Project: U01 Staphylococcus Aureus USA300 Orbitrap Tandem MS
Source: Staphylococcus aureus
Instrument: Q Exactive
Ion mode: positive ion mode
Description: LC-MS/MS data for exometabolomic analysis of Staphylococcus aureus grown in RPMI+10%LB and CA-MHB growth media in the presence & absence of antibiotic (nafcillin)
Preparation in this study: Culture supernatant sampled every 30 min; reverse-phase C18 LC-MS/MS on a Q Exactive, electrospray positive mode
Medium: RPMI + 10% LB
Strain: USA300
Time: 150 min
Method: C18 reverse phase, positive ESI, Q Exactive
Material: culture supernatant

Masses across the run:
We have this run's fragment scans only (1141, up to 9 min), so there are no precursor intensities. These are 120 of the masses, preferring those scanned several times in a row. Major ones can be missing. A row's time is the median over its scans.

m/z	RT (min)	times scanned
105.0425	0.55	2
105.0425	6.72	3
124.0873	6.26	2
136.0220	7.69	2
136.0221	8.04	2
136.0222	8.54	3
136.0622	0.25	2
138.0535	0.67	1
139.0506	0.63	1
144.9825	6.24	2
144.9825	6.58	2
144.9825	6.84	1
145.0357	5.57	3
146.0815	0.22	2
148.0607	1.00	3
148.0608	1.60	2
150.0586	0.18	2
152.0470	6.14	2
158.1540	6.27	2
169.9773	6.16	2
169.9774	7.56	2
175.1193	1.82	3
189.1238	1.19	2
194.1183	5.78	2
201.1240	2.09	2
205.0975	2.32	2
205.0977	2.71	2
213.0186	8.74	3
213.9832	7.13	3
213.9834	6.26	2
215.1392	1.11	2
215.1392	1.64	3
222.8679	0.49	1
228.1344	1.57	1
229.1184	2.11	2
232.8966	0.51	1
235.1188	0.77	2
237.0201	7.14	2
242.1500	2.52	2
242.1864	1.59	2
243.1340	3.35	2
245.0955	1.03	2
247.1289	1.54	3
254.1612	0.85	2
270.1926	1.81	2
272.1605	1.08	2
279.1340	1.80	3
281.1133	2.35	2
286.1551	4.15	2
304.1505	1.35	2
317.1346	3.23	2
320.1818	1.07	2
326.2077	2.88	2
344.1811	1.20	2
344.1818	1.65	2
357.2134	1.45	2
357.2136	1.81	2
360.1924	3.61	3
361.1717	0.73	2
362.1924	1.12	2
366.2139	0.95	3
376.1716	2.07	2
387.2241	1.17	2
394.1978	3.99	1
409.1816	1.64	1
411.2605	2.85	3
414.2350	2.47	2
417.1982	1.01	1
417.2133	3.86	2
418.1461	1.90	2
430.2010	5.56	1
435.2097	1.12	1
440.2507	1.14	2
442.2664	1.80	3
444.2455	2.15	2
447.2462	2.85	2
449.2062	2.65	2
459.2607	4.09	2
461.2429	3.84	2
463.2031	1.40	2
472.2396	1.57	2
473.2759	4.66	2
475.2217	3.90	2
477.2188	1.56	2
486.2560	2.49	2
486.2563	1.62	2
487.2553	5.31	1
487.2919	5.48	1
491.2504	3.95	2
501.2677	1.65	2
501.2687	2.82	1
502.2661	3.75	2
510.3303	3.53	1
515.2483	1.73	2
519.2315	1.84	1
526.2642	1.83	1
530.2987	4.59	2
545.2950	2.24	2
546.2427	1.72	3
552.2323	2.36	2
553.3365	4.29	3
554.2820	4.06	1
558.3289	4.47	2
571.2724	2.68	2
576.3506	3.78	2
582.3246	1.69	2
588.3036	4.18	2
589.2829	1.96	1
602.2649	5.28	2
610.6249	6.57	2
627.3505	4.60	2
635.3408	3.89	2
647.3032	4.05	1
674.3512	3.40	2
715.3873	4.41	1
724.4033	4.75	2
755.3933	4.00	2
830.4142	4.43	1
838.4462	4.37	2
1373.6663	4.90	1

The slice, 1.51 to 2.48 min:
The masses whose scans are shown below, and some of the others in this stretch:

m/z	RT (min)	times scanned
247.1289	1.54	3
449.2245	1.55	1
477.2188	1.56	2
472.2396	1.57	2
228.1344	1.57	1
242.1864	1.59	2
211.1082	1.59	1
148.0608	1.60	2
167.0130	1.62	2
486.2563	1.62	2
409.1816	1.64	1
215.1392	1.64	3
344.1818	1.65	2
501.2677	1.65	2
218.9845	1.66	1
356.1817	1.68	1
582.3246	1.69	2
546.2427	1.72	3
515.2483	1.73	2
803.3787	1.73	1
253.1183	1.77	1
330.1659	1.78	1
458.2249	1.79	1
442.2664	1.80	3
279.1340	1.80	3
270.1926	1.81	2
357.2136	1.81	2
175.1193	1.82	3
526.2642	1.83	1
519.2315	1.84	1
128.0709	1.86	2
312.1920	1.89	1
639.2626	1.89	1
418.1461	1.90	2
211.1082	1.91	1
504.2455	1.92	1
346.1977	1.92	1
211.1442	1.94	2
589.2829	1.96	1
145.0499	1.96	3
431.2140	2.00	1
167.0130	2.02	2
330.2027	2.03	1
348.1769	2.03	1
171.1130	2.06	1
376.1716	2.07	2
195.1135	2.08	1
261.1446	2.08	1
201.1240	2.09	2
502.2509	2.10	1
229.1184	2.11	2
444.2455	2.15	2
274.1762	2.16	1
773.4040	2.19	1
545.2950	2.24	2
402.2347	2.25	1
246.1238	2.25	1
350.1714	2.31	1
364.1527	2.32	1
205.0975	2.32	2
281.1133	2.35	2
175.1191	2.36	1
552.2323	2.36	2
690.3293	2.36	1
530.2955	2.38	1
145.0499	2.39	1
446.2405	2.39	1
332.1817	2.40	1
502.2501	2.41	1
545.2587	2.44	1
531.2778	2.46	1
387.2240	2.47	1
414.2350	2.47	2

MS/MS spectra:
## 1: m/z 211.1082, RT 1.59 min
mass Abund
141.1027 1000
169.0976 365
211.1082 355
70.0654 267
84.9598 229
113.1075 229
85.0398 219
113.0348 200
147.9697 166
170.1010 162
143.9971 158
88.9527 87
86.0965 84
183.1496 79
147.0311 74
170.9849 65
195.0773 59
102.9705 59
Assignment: Ion formula C10H15N2O3+; adduct and structure open. Confidence 0.97. Likely class: Carboxylic acids and derivatives. This scan alone may not settle the call.
Peak assignments: m/z 211.1082 C10H15N2O3+ precursor; m/z 195.0773 C9H11N2O3+ (CH4 lost); m/z 169.0976 C8H13N2O2+ (C2H2O lost); m/z 141.1027 C7H13N2O+ (C3H2O2 lost); m/z 113.1075 C6H13N2+ (C4H2O3 lost); m/z 113.0348 C4H5N2O2+ (C6H10O lost); m/z 86.0965 C5H12N+; m/z 85.0398 C3H5N2O+; m/z 70.0654 C4H8N+

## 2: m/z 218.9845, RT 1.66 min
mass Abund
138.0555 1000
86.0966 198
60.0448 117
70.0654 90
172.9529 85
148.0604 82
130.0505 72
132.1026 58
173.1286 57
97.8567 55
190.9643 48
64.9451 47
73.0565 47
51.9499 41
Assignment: No annotation.

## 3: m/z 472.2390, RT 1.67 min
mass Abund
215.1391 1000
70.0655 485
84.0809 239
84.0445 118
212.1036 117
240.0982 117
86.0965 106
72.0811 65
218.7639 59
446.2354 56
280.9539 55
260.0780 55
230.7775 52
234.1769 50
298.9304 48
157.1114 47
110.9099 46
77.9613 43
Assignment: Likely formula C20H33N5O8 ([M+H]+, ion C20H34N5O8+). This scan alone may not settle the call. Confidence 0.88.
Ranked candidates for C20H33N5O8 [M+H]+: CCC(C)C(NC(=O)C(CCC(=O)O)NC(=O)C1CCCN1)C(=O)NC(CC(N)=O)C(=O)O (in silico) 0.06; CC(C)CC(NC(=O)C(CCC(=O)O)NC(=O)C1CCCN1)C(=O)NC(CC(N)=O)C(=O)O (in silico) 0.06; something else 0.88
Peak assignments: m/z 240.0982 C10H14N3O4+; m/z 215.1391 C10H19N2O3+; m/z 212.1036 C9H14N3O3+; m/z 86.0965 C5H12N+; m/z 84.0809 C5H10N+; m/z 84.0445 C4H6NO+; m/z 72.0811 C4H10N+; m/z 70.0655 C4H8N+

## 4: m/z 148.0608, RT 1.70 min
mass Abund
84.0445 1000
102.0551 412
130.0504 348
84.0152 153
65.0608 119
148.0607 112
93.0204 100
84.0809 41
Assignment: [M+H]+ of C5H9NO4; best candidate, uncertain: glutamic acid, NC(CCC(=O)O)C(=O)O. Confidence 0.64. Likely class: Carboxylic acids and derivatives.
Ranked candidates for C5H9NO4 [M+H]+: glutamic acid, NC(CCC(=O)O)C(=O)O 0.64; 4,5-dihydroxypyrrolidine-2-carboxylic acid, O=C(O)C1CC(O)C(O)N1 0.04; something else 0.32
Peak assignments: m/z 148.0607 C5H10NO4+ precursor; m/z 130.0504 C5H8NO3+ (H2O lost); m/z 102.0551 C4H8NO2+ (CH2O2 lost); m/z 84.0445 C4H6NO+ (CH2O2 + H2O lost)

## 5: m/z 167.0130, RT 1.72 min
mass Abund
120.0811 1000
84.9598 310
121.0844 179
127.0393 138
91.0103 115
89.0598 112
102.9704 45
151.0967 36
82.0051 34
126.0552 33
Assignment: Not annotated.

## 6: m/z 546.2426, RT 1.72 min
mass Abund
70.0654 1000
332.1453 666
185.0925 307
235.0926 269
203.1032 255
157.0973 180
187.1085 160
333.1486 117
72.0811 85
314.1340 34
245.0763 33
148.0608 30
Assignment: Best ion formula, uncertain: C22H36N5O11+. This scan alone may not settle the call. Confidence 0.55.
Peak assignments: m/z 332.1453 C13H22N3O7+; m/z 235.0926 C8H15N2O6+; m/z 203.1032 C8H15N2O4+; m/z 187.1085 C8H15N2O3+; m/z 185.0925 C8H13N2O3+; m/z 157.0973 C7H13N2O2+; m/z 72.0811 C4H10N+; m/z 70.0654 C4H8N+

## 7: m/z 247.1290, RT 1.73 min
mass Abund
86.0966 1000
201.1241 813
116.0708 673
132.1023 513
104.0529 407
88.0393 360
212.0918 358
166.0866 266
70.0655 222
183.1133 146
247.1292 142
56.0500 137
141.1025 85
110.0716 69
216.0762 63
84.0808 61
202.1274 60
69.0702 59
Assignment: [M+H]+ of C10H18N2O5; a weak lead is Asp-Ile, CCC(C)C(NC(=O)C(N)CC(=O)O)C(=O)O or something close to it. Confidence 0.62. Likely class: Carboxylic acids and derivatives.
Peak assignments: m/z 247.1292 C10H19N2O5+ precursor; m/z 212.0918 C10H14NO4+ (H2O + NH3 lost); m/z 201.1241 C9H17N2O3+ (CH2O2 lost); m/z 183.1133 C9H15N2O2+ (CH2O2 + H2O lost); m/z 166.0866 C9H12NO2+; m/z 141.1025 C7H13N2O+; m/z 132.1023 C6H14NO2+; m/z 116.0708 C5H10NO2+; m/z 88.0393 C3H6NO2+; m/z 86.0966 C5H12N+; m/z 84.0808 C5H10N+; m/z 70.0655 C4H8N+; m/z 69.0702 C5H9+; m/z 56.0500 C3H6N+

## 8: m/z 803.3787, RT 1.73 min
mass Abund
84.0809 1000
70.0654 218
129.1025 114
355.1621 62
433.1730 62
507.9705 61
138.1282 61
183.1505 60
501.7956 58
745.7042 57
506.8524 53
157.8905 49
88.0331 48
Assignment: Low-mass fragments fit 138.1282 C9H16N+, 129.1025 C6H13N2O+, 84.0809 C5H10N+, 70.0654 C4H8N+. Often a marker: 84.0809 (lysine or pipecolate immonium), 70.0654 (proline immonium); isomers are possible.

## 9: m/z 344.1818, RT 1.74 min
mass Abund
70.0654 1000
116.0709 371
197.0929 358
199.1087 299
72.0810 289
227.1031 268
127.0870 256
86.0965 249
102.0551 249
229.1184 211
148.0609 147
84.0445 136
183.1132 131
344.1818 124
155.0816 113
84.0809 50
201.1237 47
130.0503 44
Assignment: Likely Pro-Glu-Val, CC(C)C(NC(=O)C(CCC(=O)O)NC(=O)C1CCCN1)C(=O)O or a close isomer (C15H25N3O6, [M+H]+). Confidence 0.71.
Peak assignments: m/z 344.1818 C15H26N3O6+ precursor; m/z 229.1184 C10H17N2O4+; m/z 227.1031 C10H15N2O4+; m/z 201.1237 C9H17N2O3+; m/z 199.1087 C9H15N2O3+; m/z 197.0929 C9H13N2O3+; m/z 183.1132 C9H15N2O2+; m/z 155.0816 C7H11N2O2+; m/z 148.0609 C5H10NO4+; m/z 130.0503 C5H8NO3+; m/z 127.0870 C6H11N2O+; m/z 116.0709 C5H10NO2+; m/z 102.0551 C4H8NO2+; m/z 86.0965 C5H12N+; m/z 84.0809 C5H10N+; m/z 84.0445 C4H6NO+; m/z 72.0810 C4H10N+; m/z 70.0654 C4H8N+

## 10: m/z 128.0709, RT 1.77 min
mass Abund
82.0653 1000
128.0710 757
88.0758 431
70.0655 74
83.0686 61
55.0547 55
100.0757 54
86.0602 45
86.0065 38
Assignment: Likely formula C6H9NO2 ([M+H]+, ion C6H10NO2+). Confidence 0.82. Likely class: Carboxylic acids and derivatives.
Ranked candidates for C6H9NO2 [M+H]+: 2,3,4,5-tetrahydropyridine-2-carboxylic acid, O=C(O)C1CCCC=N1 0.10; 4-methyl-2,3-dihydro-1H-pyrrole-2-carboxylic acid, CC1=CNC(C(=O)O)C1 0.06; something else 0.84
Peak assignments: m/z 128.0710 C6H10NO2+ precursor; m/z 100.0757 C5H10NO+ (CO lost); m/z 86.0602 C4H8NO+ (C2H2O lost); m/z 82.0653 C5H8N+ (CH2O2 lost); m/z 70.0655 C4H8N+ (C2H2O2 lost); m/z 55.0547 C4H7+ (C2H3NO2 lost)

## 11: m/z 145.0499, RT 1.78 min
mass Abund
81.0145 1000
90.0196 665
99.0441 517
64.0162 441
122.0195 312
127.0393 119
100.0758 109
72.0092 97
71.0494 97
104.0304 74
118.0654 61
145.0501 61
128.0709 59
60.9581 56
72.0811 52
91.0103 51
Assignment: Ion formula C6H9O4+; adduct and structure open. Some main peaks are unassigned, so the spectrum may be mixed.

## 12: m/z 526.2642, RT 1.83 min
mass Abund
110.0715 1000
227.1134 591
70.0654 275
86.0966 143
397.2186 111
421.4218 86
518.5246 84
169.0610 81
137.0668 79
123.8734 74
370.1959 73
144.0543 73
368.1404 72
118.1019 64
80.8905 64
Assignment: Likely formula C22H35N7O8 ([M+H]+, ion C22H36N7O8+). This scan alone may not settle the call. Confidence 0.74.
Ranked candidates for C22H35N7O8 [M+H]+: CCC(C)C(NC(=O)CNC(=O)C(N)CCC(=O)O)C(=O)NC(Cc1cnc[nH]1)C(=O)NC(C)C(=O)O (in silico) 0.10; CC(C)CC(NC(=O)CNC(=O)C(N)CCC(=O)O)C(=O)NC(Cc1cnc[nH]1)C(=O)NC(C)C(=O)O 0.06; something else 0.84
Peak assignments: m/z 397.2186 C17H29N6O5+; m/z 169.0610 C7H9N2O3+; m/z 110.0715 C5H8N3+; m/z 86.0966 C5H12N+; m/z 70.0654 C4H8N+

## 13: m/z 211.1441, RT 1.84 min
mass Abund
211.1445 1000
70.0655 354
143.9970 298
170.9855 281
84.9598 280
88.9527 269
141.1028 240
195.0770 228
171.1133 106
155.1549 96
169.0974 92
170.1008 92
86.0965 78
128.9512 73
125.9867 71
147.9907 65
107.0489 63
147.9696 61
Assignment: Likely formula C11H18N2O2 ([M+H]+, ion C11H19N2O2+).

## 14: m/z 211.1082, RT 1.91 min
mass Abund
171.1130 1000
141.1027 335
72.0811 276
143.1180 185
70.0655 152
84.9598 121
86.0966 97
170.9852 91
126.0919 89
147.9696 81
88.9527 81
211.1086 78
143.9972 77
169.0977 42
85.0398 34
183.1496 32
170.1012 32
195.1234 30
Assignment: Best ion formula, uncertain: C10H15N2O3+. This ion alone may not settle the call. Confidence 0.76.
Peak assignments: m/z 211.1086 C10H15N2O3+ precursor; m/z 169.0977 C8H13N2O2+ (C2H2O lost); m/z 141.1027 C7H13N2O+ (C3H2O2 lost); m/z 126.0919 C7H12NO+ (C3H3NO2 lost); m/z 86.0966 C5H12N+; m/z 72.0811 C4H10N+; m/z 70.0655 C4H8N+

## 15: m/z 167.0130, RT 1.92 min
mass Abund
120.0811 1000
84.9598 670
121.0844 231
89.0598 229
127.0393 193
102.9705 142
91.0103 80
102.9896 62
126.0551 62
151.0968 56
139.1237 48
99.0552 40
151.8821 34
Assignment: Not annotated.

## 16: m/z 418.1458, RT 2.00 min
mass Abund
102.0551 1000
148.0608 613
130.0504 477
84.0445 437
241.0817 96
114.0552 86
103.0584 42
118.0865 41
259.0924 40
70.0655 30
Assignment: Likely formula C16H23N3O10 ([M+H]+, ion C16H24N3O10+). Confidence 0.80.
Peak assignments: m/z 241.0817 C10H13N2O5+; m/z 148.0608 C5H10NO4+; m/z 130.0504 C5H8NO3+; m/z 118.0865 C5H12NO2+; m/z 114.0552 C5H8NO2+; m/z 102.0551 C4H8NO2+; m/z 84.0445 C4H6NO+

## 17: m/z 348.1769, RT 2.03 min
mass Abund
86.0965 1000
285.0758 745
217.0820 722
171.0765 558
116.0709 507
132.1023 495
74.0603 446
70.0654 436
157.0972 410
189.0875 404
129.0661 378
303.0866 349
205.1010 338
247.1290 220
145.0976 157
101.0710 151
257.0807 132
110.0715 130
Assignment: Likely formula C14H25N3O7 ([M+H]+, ion C14H26N3O7+). Confidence 0.99. Likely class: Polypeptides.
Peak assignments: m/z 247.1290 C10H19N2O5+; m/z 217.0820 C8H13N2O5+; m/z 189.0875 C7H13N2O4+; m/z 171.0765 C7H11N2O3+; m/z 157.0972 C7H13N2O2+; m/z 145.0976 C6H13N2O2+; m/z 132.1023 C6H14NO2+; m/z 129.0661 C5H9N2O2+; m/z 116.0709 C5H10NO2+; m/z 110.0715 C5H8N3+; m/z 101.0710 C4H9N2O+; m/z 86.0965 C5H12N+; m/z 74.0603 C3H8NO+; m/z 70.0654 C4H8N+

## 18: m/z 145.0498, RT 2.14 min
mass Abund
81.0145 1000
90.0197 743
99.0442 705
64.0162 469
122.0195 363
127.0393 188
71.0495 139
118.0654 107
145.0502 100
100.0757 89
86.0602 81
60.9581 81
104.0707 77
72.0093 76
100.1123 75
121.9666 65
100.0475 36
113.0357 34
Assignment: Ion formula C6H9O4+; adduct and structure open. Some main peaks are unassigned, so the spectrum may be mixed.

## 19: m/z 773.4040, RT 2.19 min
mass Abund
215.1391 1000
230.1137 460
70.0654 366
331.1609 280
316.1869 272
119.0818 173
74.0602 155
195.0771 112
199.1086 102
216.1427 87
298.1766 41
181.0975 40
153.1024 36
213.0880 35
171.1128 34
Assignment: Low-mass fragments fit 119.0818 C4H11N2O2+, 74.0602 C3H8NO+, 70.0654 C4H8N+. Often a marker: 70.0654 (proline immonium); isomers are possible.

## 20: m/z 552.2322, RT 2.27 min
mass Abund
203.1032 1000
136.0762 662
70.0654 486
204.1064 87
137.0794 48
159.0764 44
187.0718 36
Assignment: [M+H]+ of C24H33N5O10; a weak lead is CC(NC(=O)C(N)CC(=O)O)C(=O)NC(Cc1ccc(O)cc1)C(=O)N1CCCC1C(=O)NC(CO)C(=O)O or something close to it. Confidence 0.52. Likely class: Polypeptides.
Ranked candidates for C24H33N5O10 [M+H]+: CC(NC(=O)C(N)CC(=O)O)C(=O)NC(Cc1ccc(O)cc1)C(=O)N1CCCC1C(=O)NC(CO)C(=O)O 0.24; NCC(=O)NC(CCC(=O)O)C(=O)NC(Cc1ccc(O)cc1)C(=O)N1CCCC1C(=O)NC(CO)C(=O)O (in silico) 0.03; something else 0.73
Peak assignments: m/z 203.1032 C8H15N2O4+; m/z 159.0764 C6H11N2O3+; m/z 136.0762 C8H10NO+; m/z 70.0654 C4H8N+

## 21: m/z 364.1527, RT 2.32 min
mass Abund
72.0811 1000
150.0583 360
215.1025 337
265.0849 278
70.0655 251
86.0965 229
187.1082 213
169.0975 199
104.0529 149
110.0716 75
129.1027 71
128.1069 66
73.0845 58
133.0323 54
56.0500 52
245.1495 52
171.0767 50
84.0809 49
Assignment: [M+H]+ of C14H25N3O6S; a weak lead is Val-Asp-Met, CSCCC(NC(=O)C(CC(=O)O)NC(=O)C(N)C(C)C)C(=O)O or something close to it. Confidence 0.57. Likely class: Polypeptides.
Peak assignments: m/z 265.0849 C9H17N2O5S+ (C5H9NO lost); m/z 245.1495 C11H21N2O4+; m/z 215.1025 C9H15N2O4+; m/z 187.1082 C8H15N2O3+; m/z 171.0767 C7H11N2O3+; m/z 169.0975 C8H13N2O2+; m/z 150.0583 C5H12NO2S+; m/z 133.0323 C5H9O2S+; m/z 129.1027 C6H13N2O+; m/z 128.1069 C7H14NO+; m/z 110.0716 C5H8N3+; m/z 104.0529 C4H10NS+; m/z 86.0965 C5H12N+; m/z 84.0809 C5H10N+; m/z 72.0811 C4H10N+; m/z 70.0655 C4H8N+; m/z 56.0500 C3H6N+

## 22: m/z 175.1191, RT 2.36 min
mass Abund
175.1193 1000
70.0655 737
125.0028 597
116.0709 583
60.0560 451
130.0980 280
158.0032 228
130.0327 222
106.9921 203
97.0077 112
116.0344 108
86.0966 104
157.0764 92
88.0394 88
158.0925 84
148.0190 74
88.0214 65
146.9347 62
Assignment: Likely Arginine, NC(N)=NCCCC(N)C(=O)O (C6H14N4O2, [M+H]+). Confidence 0.89. Likely class: Carboxylic acids and derivatives.
Ranked candidates for C6H14N4O2 [M+H]+: Arginine, NC(N)=NCCCC(N)C(=O)O 0.89; something else 0.11
Peak assignments: m/z 175.1193 C6H15N4O2+ precursor; m/z 158.0925 C6H12N3O2+ (NH3 lost); m/z 130.0980 C5H12N3O+ (CH3NO lost); m/z 116.0709 C5H10NO2+ (*CCCC(N)C(=O)O); m/z 88.0394 C3H6NO2+ (C3H9N3 lost); m/z 86.0966 C5H12N+ (CH3N3O2 lost); m/z 70.0655 C4H8N+

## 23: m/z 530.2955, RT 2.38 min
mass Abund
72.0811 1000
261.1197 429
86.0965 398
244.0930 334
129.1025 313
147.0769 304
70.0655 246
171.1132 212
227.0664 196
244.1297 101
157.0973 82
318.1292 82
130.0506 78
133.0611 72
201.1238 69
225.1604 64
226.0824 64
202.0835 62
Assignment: [M+H]+ of C22H39N7O8; a weak lead is CCC(C)C(N)C(=O)NCC(=O)NC(C(=O)NC(CC(N)=O)C(=O)NC(CCC(N)=O)C(=O)O)C(C)C or something close to it. Confidence 0.51. Likely class: Polypeptides.
Ranked candidates for C22H39N7O8 [M+H]+: CCC(C)C(N)C(=O)NCC(=O)NC(C(=O)NC(CC(N)=O)C(=O)NC(CCC(N)=O)C(=O)O)C(C)C 0.31; something else 0.69
Peak assignments: m/z 318.1292 C12H20N3O7+; m/z 261.1197 C9H17N4O5+; m/z 244.1297 C10H18N3O4+; m/z 244.0930 C9H14N3O5+; m/z 227.0664 C9H11N2O5+; m/z 226.0824 C9H12N3O4+; m/z 225.1604 C12H21N2O2+; m/z 201.1238 C9H17N2O3+; m/z 171.1132 C8H15N2O2+; m/z 157.0973 C7H13N2O2+; m/z 147.0769 C5H11N2O3+; m/z 133.0611 C4H9N2O3+; m/z 130.0506 C5H8NO3+; m/z 129.1025 C6H13N2O+; m/z 86.0965 C5H12N+; m/z 72.0811 C4H10N+; m/z 70.0655 C4H8N+

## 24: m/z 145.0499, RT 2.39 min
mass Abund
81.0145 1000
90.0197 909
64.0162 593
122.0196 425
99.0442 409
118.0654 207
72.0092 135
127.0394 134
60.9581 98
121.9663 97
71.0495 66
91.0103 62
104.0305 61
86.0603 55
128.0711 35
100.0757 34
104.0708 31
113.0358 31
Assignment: Ion formula C6H9O4+; adduct and structure open. Some main peaks are unassigned, so the spectrum may be mixed.

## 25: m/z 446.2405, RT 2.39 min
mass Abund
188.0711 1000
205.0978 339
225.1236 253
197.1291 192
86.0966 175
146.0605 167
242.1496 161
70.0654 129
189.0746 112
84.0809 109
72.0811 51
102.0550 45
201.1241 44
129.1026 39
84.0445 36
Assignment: Likely formula C22H31N5O5 ([M+H]+, ion C22H32N5O5+). Confidence 0.96.
Ranked candidates for C22H31N5O5 [M+H]+: CC(C)CC(NC(=O)C(N)CCC(N)=O)C(=O)NC(Cc1c[nH]c2ccccc12)C(=O)O 0.25; CCC(C)C(NC(=O)C(N)CCC(N)=O)C(=O)NC(Cc1c[nH]c2ccccc12)C(=O)O 0.06; CC(C)CC(N)C(=O)NC(CCC(N)=O)C(=O)NC(Cc1c[nH]c2ccccc12)C(=O)O 0.05; something else 0.64
Peak assignments: m/z 242.1496 C11H20N3O3+; m/z 225.1236 C11H17N2O3+; m/z 205.0978 C11H13N2O2+; m/z 201.1241 C9H17N2O3+; m/z 197.1291 C10H17N2O2+; m/z 188.0711 C11H10NO2+; m/z 146.0605 C9H8NO+; m/z 102.0550 C4H8NO2+; m/z 86.0966 C5H12N+; m/z 84.0809 C5H10N+; m/z 72.0811 C4H10N+; m/z 70.0654 C4H8N+

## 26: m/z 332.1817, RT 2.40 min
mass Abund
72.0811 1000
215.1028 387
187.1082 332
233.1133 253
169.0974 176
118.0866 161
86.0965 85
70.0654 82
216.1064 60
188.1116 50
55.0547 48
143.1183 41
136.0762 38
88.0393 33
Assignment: [M+H]+ of C14H25N3O6; a weak lead is Val-Asp-Val, CC(C)C(N)C(=O)NC(CC(=O)O)C(=O)NC(C(=O)O)C(C)C or something close to it. Confidence 0.62.
Peak assignments: m/z 233.1133 C9H17N2O5+ (C5H9NO lost); m/z 215.1028 C9H15N2O4+; m/z 187.1082 C8H15N2O3+; m/z 169.0974 C8H13N2O2+; m/z 143.1183 C7H15N2O+; m/z 118.0866 C5H12NO2+; m/z 86.0965 C5H12N+; m/z 72.0811 C4H10N+; m/z 70.0654 C4H8N+; m/z 55.0547 C4H7+

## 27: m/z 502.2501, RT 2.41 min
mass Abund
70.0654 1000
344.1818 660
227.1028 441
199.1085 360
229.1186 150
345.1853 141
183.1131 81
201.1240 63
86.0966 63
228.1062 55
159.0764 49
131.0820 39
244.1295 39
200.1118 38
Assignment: Likely formula C21H35N5O9 ([M+H]+, ion C21H36N5O9+). Confidence 0.78. Likely class: Polypeptides.
Peak assignments: m/z 344.1818 C15H26N3O6+; m/z 229.1186 C10H17N2O4+; m/z 227.1028 C10H15N2O4+; m/z 201.1240 C9H17N2O3+; m/z 199.1085 C9H15N2O3+; m/z 183.1131 C9H15N2O2+; m/z 159.0764 C6H11N2O3+; m/z 86.0966 C5H12N+; m/z 70.0654 C4H8N+

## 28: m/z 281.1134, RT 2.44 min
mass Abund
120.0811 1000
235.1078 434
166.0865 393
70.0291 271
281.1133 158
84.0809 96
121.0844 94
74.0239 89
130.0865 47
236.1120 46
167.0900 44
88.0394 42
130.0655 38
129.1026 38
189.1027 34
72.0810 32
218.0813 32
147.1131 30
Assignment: [M+H]+ of C13H16N2O5; best candidate, uncertain: beta-aspartyl-phenylalanine, NC(CC(=O)NC(Cc1ccccc1)C(=O)O)C(=O)O. Confidence 0.62.
Ranked candidates for C13H16N2O5 [M+H]+: beta-aspartyl-phenylalanine, NC(CC(=O)NC(Cc1ccccc1)C(=O)O)C(=O)O 0.62; Asp-Phe, NC(CC(=O)O)C(=O)NC(Cc1ccccc1)C(=O)O 0.05; something else 0.33
Peak assignments: m/z 281.1133 C13H17N2O5+ precursor; m/z 235.1078 C12H15N2O3+ (CH2O2 lost); m/z 166.0865 C9H12NO2+; m/z 130.0865 C6H12NO2+; m/z 120.0811 C8H10N+; m/z 88.0394 C3H6NO2+; m/z 84.0809 C5H10N+; m/z 74.0239 C2H4NO2+; m/z 70.0291 C3H4NO+

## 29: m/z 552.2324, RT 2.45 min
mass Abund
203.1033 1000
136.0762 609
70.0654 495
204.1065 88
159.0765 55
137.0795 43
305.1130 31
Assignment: [M+H]+ of C24H33N5O10; a weak lead is CC(NC(=O)C(N)CC(=O)O)C(=O)NC(Cc1ccc(O)cc1)C(=O)N1CCCC1C(=O)NC(CO)C(=O)O or something close to it. Confidence 0.52. Likely class: Polypeptides.
Ranked candidates for C24H33N5O10 [M+H]+: CC(NC(=O)C(N)CC(=O)O)C(=O)NC(Cc1ccc(O)cc1)C(=O)N1CCCC1C(=O)NC(CO)C(=O)O 0.24; NCC(=O)NC(CCC(=O)O)C(=O)NC(Cc1ccc(O)cc1)C(=O)N1CCCC1C(=O)NC(CO)C(=O)O (in silico) 0.03; something else 0.73
Peak assignments: m/z 203.1033 C8H15N2O4+; m/z 159.0765 C6H11N2O3+; m/z 136.0762 C8H10NO+; m/z 70.0654 C4H8N+

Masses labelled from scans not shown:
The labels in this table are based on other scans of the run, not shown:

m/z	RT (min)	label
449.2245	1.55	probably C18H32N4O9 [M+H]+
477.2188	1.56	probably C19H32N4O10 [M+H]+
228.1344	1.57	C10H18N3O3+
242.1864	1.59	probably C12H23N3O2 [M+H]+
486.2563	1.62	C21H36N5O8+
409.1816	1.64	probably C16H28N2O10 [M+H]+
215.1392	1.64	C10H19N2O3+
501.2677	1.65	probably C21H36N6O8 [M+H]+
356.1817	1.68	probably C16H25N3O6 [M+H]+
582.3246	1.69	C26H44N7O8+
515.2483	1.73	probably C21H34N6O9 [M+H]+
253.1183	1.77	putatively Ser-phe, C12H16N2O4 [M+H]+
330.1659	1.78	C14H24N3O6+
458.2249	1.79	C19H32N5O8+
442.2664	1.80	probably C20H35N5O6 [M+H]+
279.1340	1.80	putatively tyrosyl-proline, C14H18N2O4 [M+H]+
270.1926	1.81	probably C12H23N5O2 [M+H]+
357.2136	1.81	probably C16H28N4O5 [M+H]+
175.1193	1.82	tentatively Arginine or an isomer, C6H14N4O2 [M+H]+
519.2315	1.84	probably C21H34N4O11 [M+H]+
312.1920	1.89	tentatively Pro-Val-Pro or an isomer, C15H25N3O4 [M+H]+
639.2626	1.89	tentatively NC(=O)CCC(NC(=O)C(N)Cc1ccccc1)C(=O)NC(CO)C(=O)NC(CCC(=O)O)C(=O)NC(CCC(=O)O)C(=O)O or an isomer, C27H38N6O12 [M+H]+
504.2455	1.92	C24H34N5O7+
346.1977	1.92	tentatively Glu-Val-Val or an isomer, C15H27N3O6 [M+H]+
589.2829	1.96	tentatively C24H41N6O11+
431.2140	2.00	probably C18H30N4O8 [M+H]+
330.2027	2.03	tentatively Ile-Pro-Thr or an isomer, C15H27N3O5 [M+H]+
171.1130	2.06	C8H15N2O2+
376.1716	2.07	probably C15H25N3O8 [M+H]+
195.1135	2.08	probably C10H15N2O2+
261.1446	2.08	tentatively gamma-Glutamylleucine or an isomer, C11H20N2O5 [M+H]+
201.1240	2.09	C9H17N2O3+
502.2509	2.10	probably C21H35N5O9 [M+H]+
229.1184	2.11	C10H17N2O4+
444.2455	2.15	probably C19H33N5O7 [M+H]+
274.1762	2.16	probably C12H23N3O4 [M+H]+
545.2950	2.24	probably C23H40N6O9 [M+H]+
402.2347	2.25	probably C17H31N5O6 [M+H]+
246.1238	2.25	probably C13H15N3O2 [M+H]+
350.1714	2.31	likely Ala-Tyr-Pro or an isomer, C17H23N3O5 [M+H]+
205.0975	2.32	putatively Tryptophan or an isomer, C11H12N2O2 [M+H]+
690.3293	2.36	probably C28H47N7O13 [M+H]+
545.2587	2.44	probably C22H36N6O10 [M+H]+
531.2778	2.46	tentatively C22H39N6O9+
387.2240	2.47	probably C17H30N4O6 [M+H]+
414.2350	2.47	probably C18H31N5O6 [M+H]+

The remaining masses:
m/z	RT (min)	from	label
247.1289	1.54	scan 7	tentatively Asp-Ile or an isomer, C10H18N2O5 [M+H]+
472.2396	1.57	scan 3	probably C20H33N5O8 [M+H]+
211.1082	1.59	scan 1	probably C10H15N2O3+
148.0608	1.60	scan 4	tentatively glutamic acid, C5H9NO4 [M+H]+
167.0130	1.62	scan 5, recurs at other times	unknown (perhaps background, or a peak's tail)
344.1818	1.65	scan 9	likely Pro-Glu-Val or an isomer, C15H25N3O6 [M+H]+
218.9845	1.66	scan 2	unknown
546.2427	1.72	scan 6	tentatively C22H36N5O11+
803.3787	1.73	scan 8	unknown
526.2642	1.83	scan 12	probably C22H35N7O8 [M+H]+
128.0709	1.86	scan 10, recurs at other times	probably C6H9NO2 [M+H]+ (perhaps background, or a peak's tail)
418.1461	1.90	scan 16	probably C16H23N3O10 [M+H]+
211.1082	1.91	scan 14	tentatively C10H15N2O3+
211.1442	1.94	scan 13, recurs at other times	probably C11H18N2O2 [M+H]+ (perhaps background, or a peak's tail)
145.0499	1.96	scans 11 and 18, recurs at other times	probably C6H9O4+ (the spectrum may be mixed) (perhaps background, or a peak's tail)
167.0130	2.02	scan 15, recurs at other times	unknown (perhaps background, or a peak's tail)
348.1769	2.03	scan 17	probably C14H25N3O7 [M+H]+
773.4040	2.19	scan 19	unknown
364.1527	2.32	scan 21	tentatively Val-Asp-Met or an isomer, C14H25N3O6S [M+H]+
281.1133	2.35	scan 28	tentatively beta-aspartyl-phenylalanine, C13H16N2O5 [M+H]+
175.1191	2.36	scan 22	likely Arginine, C6H14N4O2 [M+H]+
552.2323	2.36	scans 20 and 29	tentatively CC(NC(=O)C(N)CC(=O)O)C(=O)NC(Cc1ccc(O)cc1)C(=O)N1CCCC1C(=O)NC(CO)C(=O)O or an isomer, C24H33N5O10 [M+H]+
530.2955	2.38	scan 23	tentatively CCC(C)C(N)C(=O)NCC(=O)NC(C(=O)NC(CC(N)=O)C(=O)NC(CCC(N)=O)C(=O)O)C(C)C or an isomer, C22H39N7O8 [M+H]+
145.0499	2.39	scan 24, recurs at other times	probably C6H9O4+ (the spectrum may be mixed) (perhaps background, or a peak's tail)
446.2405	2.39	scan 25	probably C22H31N5O5 [M+H]+
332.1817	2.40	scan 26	tentatively Val-Asp-Val or an isomer, C14H25N3O6 [M+H]+
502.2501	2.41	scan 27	probably C21H35N5O9 [M+H]+